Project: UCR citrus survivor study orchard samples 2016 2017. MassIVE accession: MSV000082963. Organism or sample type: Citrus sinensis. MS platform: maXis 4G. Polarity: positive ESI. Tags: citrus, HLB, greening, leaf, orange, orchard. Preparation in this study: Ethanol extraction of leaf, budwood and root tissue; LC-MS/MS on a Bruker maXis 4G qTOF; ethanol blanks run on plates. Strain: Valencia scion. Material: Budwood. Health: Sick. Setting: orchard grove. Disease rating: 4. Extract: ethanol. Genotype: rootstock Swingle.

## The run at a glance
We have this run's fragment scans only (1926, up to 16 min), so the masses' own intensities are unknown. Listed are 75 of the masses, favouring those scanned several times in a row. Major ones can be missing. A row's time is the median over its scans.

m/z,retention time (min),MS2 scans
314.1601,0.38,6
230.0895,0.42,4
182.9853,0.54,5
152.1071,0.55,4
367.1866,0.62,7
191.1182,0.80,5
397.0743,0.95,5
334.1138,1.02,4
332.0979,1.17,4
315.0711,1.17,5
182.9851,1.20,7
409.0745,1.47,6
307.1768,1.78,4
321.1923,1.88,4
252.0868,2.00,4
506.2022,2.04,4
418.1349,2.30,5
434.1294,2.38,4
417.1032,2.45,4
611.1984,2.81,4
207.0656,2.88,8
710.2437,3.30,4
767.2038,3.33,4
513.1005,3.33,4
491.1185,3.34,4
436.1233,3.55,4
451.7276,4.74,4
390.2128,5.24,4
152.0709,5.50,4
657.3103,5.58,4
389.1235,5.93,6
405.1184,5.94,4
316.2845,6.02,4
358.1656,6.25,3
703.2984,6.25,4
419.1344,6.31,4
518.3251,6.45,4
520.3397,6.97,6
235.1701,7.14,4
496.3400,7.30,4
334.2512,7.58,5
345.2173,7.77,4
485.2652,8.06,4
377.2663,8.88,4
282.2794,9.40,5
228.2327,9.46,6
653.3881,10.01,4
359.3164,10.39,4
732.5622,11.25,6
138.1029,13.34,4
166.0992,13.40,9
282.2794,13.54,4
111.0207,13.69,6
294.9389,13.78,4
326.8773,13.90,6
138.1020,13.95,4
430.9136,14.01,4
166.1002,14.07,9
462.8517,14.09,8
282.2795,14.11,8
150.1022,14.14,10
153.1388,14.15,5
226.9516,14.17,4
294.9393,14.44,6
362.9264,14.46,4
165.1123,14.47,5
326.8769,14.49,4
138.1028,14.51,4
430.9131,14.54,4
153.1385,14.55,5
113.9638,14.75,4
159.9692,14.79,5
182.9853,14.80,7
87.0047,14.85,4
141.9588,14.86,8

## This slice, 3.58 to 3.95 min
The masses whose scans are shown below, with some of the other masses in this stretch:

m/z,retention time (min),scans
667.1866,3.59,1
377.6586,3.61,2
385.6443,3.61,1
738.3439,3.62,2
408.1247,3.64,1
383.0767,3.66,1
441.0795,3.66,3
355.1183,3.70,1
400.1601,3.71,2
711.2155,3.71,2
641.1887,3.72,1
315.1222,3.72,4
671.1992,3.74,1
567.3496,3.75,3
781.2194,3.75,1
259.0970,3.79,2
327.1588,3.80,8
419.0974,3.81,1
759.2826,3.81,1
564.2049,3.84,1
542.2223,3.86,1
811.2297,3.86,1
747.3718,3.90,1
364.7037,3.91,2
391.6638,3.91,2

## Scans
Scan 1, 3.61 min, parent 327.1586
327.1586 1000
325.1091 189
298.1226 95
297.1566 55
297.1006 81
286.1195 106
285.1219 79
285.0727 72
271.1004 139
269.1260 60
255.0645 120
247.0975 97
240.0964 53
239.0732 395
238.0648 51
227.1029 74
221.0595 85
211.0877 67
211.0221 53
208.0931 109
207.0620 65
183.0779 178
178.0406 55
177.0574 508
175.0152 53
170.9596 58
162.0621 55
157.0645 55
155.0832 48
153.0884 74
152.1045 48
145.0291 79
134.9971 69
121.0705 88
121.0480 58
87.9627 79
Ion formula probably C20H23O4+. Some main peaks are unassigned, so the spectrum may be mixed.

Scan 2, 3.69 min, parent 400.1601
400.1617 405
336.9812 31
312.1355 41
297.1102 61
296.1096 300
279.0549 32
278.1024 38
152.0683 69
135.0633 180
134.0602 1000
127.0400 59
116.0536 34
Ion formula probably C18H26NO9+. Estimated probability 0.58.
Peaks: 127.0400 C6H7O3+; 134.0602 C8H8NO+; 400.1617 precursor
Structure candidates for C18H25NO9 [M+H]+, most likely first: CNc1ccccc1C(=O)OCC1OC(OC(C)(C)C(=O)O)C(O)C(O)C1O (in silico) (0.11); something else (0.89)

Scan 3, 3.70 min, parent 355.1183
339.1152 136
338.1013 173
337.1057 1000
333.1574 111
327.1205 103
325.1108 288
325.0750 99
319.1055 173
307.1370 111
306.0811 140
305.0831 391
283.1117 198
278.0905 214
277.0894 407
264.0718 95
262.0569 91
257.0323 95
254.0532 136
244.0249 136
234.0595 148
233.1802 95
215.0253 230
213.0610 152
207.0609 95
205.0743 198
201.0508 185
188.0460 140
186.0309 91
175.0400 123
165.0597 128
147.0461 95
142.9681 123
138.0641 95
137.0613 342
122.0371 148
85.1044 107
Ion formula C20H19O6+; adduct and structure open. This scan alone may not settle the call. Some main peaks are unassigned, so the spectrum may be mixed.

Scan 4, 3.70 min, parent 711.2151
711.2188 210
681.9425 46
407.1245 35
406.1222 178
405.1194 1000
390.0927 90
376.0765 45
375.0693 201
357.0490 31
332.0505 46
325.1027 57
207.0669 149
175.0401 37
C32H39O18+; most likely C32H38O18 as [M+H]+. No structure assigned. Estimated probability 0.83.
Peaks: 207.0669 C11H11O4+; 375.0693 C18H15O9+; 405.1194 C20H21O9+; 711.2188 precursor

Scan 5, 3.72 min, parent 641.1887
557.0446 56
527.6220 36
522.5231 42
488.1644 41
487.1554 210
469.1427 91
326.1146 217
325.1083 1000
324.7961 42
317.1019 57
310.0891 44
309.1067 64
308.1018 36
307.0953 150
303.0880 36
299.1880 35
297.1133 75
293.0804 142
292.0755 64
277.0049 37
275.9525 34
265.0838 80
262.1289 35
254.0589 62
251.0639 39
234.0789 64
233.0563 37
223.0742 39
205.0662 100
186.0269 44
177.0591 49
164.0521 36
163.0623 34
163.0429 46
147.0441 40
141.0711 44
Ion formula probably C32H33O14+. This scan alone may not settle the call. Estimated probability 0.89.
Peaks: 141.0711 C11H9+; 205.0662 C15H9O+; 293.0804 C18H13O4+; 297.1133 C18H17O4+; 307.0953 C19H15O4+; 317.1019 C17H17O6+; 325.1083 C19H17O5+

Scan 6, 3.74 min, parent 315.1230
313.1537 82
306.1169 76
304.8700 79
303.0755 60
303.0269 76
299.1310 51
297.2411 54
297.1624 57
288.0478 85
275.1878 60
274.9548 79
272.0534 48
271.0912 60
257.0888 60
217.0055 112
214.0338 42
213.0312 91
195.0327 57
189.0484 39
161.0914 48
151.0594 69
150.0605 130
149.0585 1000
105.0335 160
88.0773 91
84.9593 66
C18H19O5+; most likely C18H18O5 as [M+H]+. No structure assigned. Estimated probability 0.80.
Peaks: 105.0335 C7H5O+; 149.0585 C9H9O2+; 151.0594 C5H11O5+
Structure candidates for C18H18O5 [M+H]+, most likely first: Diethylene glycol dibenzoate, O=C(OCCOCCOC(=O)c1ccccc1)c1ccccc1 (0.33); something else (0.67)

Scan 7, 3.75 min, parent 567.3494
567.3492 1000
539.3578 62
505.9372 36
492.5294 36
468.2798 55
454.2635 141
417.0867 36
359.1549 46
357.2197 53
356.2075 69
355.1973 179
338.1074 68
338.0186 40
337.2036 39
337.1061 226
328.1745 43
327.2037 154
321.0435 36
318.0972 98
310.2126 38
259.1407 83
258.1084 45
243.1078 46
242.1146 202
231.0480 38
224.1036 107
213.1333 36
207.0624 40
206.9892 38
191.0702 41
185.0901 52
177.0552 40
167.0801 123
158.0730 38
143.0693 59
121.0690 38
C27H47N6O7+; most likely C27H46N6O7 as [M+H]+. No structure assigned. This scan alone may not settle the call. Estimated probability 0.70.
Peaks: 177.0552 C10H9O3+; 191.0702 C11H11O3+; 213.1333 C9H17N4O2+; 224.1036 C10H14N3O3+; 242.1146 C10H16N3O4+; 243.1078 C9H15N4O4+; 258.1084 C10H16N3O5+; 259.1407 C10H19N4O4+; 310.2126 C16H28N3O3+; 327.2037 C15H27N4O4+; 328.1745 C16H26NO6+; 337.1061 C15H17N2O7+; 337.2036 C19H29O5+; 355.1973 C16H27N4O5+; 356.2075 C18H30NO6+; 359.1549 C14H23N4O7+; 454.2635 C21H36N5O6+; 468.2798 C22H38N5O6+; 539.3578 C26H47N6O6+; 567.3492 precursor
Structure candidates for C27H46N6O7 [M+H]+, most likely first: Cyclo(glycylleucylvalylleucylprolylseryl), CC(C)CC1N=C(O)C(C(C)C)N=C(O)C(CC(C)C)N=C(O)CN=C(O)C(CO)N=C(O)C2CCCN2C1=O (0.24); something else (0.76)

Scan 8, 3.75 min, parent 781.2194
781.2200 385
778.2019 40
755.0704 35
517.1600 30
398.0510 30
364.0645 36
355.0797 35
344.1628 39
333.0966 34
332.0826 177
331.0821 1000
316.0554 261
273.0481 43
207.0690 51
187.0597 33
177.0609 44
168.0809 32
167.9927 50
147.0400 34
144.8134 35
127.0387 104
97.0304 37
Ion formula probably C35H41O20+. Estimated probability 0.60.
Peaks: 127.0387 C6H7O3+; 331.0821 C17H15O7+; 781.2200 precursor

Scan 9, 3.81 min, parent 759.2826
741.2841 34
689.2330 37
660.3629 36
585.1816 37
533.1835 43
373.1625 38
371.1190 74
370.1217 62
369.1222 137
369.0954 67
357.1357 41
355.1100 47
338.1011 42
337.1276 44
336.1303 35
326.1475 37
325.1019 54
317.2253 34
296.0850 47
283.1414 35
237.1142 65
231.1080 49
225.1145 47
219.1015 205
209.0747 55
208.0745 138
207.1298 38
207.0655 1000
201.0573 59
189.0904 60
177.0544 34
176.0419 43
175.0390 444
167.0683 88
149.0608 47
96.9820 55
C38H47O16+; most likely C38H46O16 as [M+H]+. No structure assigned. Estimated probability 0.85. Class: Lignan glycosides. This scan alone may not settle the call.
Peaks: 149.0608 C9H9O2+; 175.0390 C10H7O3+; 189.0904 C12H13O2+; 207.0655 C11H11O4+; 219.1015 C13H15O3+; 237.1142 C13H17O4+; 337.1276 C17H21O7+; 355.1100 C27H15O+; 357.1357 C20H21O6+; 369.0954 C20H17O7+; 371.1190 C13H23O12+
Structure candidates for C38H46O16 [M+H]+, most likely first: COc1cc(CC2COC(c3cc(OC)c(O)c(OC)c3)C2COC2OC(COC(=O)C=Cc3cc(OC)c(O)c(OC)c3)C(O)C(O)C2O)ccc1O (in silico) (0.11); something else (0.89)

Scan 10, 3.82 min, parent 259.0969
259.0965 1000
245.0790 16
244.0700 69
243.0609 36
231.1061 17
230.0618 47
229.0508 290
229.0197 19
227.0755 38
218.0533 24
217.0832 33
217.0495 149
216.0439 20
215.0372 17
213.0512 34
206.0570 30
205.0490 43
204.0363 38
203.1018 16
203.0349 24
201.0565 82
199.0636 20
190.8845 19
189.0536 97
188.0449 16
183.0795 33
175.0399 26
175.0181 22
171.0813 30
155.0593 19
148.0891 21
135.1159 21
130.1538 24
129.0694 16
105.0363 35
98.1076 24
Ion formula C15H15O4+; adduct and structure open. Estimated probability 1.00.
Peaks: 129.0694 C10H9+; 171.0813 C12H11O+; 175.0399 C10H7O3+; 183.0795 C13H11O+; 189.0536 C11H9O3+; 201.0565 C12H9O3+; 203.0349 C11H7O4+; 205.0490 C11H9O4+; 217.0495 C12H9O4+; 229.0508 C13H9O4+; 245.0790 C14H13O4+; 259.0965 precursor
Structure candidates for C15H14O4 [M+H]+, most likely first: 5-Methoxyseselin, COc1cc2c(c3oc(=O)ccc13)C=CC(C)(C)O2 (0.20); Alloxanthoxyletin, COc1cc2oc(=O)ccc2c2c1C=CC(C)(C)O2 (0.06); 5-methoxy-2,2-dimethylpyrano[3,2-h]chromen-9-one, COc1cc2ccc(=O)oc2c2c1C=CC(C)(C)O2 (0.05); Xanthoxyletin, COc1c2c(cc3oc(=O)ccc13)OC(C)(C)C=C2 (0.05); something else (0.64)

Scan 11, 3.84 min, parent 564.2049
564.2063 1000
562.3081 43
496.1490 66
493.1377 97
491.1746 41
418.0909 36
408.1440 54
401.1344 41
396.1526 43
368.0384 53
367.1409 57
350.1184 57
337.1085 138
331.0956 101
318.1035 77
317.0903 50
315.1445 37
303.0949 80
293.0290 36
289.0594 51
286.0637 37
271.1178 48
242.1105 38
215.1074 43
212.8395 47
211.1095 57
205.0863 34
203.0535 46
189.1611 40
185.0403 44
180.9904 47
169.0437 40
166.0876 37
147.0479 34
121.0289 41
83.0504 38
C25H35NNaO12+; most likely C25H35NO12 as [M+Na]+. No structure assigned. This ion alone may not settle the call. Estimated probability 0.71.
Peaks: 83.0504 C5H7O+; 121.0289 C7H5O2+; 166.0876 C9H12NO2+; 205.0863 C12H13O3+; 211.1095 C13H16NaO+; 215.1074 C14H15O2+; 318.1035 C9H20NO11+; 337.1085 C11H22NaO10+; 367.1409 C18H23O8+; 396.1526 C15H26NO11+; 408.1440 C23H22NO6+; 564.2063 precursor

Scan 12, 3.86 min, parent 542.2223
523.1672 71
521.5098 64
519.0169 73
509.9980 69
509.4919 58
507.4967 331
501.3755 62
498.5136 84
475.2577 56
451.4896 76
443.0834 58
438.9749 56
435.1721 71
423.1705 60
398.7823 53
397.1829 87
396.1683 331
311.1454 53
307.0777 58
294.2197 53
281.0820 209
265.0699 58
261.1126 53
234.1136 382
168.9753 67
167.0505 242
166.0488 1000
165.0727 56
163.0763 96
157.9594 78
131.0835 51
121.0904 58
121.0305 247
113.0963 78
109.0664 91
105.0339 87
Comes out with scan 11, and together they fit one molecule, C25H35NO12, as [M+Na]+ there and [M+H]+ here. That would make the ion C25H36NO12+.
Peaks: 105.0339 C7H5O+; 109.0664 C7H9O+; 113.0963 C7H13O+; 163.0763 C10H11O2+; 166.0488 C8H8NO3+; 234.1136 C13H16NO3+; 261.1126 C15H17O4+; 265.0699 C13H13O6+; 281.0820 C17H13O4+; 396.1683 C19H26NO8+; 397.1829 C20H29O8+

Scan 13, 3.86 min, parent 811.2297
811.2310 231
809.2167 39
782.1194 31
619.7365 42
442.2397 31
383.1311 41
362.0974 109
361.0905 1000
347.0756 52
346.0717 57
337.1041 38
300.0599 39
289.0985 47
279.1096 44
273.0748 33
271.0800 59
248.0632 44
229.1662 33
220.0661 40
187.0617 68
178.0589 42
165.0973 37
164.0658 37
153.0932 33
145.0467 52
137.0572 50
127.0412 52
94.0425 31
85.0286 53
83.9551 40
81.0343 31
Ion formula probably C36H43O21+. Estimated probability 0.60.
Peaks: 85.0286 C4H5O2+; 187.0617 C8H11O5+; 271.0800 C12H15O7+; 279.1096 C11H19O8+; 347.0756 C17H15O8+; 361.0905 C18H17O8+; 811.2310 precursor

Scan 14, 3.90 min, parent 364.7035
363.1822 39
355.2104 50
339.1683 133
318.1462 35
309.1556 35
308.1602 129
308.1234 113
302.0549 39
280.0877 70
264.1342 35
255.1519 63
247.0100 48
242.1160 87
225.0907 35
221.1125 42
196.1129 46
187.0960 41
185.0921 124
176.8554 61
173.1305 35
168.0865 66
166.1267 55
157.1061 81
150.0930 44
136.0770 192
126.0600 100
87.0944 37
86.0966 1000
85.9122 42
Low-mass fragments fit 136.0770 C8H10NO+, 86.0966 C5H12N+. Often a marker: 136.0770 (tyrosine immonium), 86.0966 (leucine or isoleucine immonium); isomers are possible.

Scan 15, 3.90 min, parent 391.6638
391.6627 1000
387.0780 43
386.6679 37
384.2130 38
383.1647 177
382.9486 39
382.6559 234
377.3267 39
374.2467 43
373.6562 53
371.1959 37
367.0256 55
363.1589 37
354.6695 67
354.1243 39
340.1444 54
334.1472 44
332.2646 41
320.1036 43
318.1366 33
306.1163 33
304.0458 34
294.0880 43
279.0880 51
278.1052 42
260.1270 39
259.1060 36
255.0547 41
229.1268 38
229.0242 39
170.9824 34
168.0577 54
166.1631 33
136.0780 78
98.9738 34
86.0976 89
Losses from the precursor: H2O to 373.6562. Low-mass fragments fit 86.0976 C5H12N+. Often a marker: 86.0976 (leucine or isoleucine immonium); isomers are possible.

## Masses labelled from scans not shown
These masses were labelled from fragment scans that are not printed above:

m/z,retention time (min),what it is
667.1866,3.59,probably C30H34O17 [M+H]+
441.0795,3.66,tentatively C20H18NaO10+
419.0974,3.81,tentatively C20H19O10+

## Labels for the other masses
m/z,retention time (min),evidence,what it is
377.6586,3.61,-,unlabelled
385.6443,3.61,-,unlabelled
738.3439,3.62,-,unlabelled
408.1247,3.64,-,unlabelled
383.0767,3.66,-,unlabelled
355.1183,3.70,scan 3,probably C20H19O6+ (the spectrum may be mixed)
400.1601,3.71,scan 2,tentatively C18H26NO9+
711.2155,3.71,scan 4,probably C32H38O18 [M+H]+
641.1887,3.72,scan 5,tentatively C32H33O14+
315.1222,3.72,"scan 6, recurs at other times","probably C18H18O5 [M+H]+ (perhaps background, or a peak's tail)"
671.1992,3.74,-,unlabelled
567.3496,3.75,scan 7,probably C27H46N6O7 [M+H]+
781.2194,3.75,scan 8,tentatively C35H41O20+
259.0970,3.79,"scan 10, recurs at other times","C15H15O4+ (perhaps background, or a peak's tail)"
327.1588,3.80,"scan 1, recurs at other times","tentatively C20H23O4+ (the spectrum may be mixed) (perhaps background, or a peak's tail)"
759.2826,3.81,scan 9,probably C38H46O16 [M+H]+
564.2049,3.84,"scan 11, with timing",probably [M+Na]+ of the molecule that gives 542.2223 (C25H35NO12)
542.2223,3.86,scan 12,probably C25H35NO12 [M+H]+
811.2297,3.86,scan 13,tentatively C36H43O21+
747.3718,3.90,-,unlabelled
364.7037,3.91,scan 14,unlabelled
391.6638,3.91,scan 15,unlabelled

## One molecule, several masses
- At 3.86 min, 2 masses probably come from one molecule, C25H35NO12: 542.2223 [M+H]+ and 564.2049 [M+Na]+.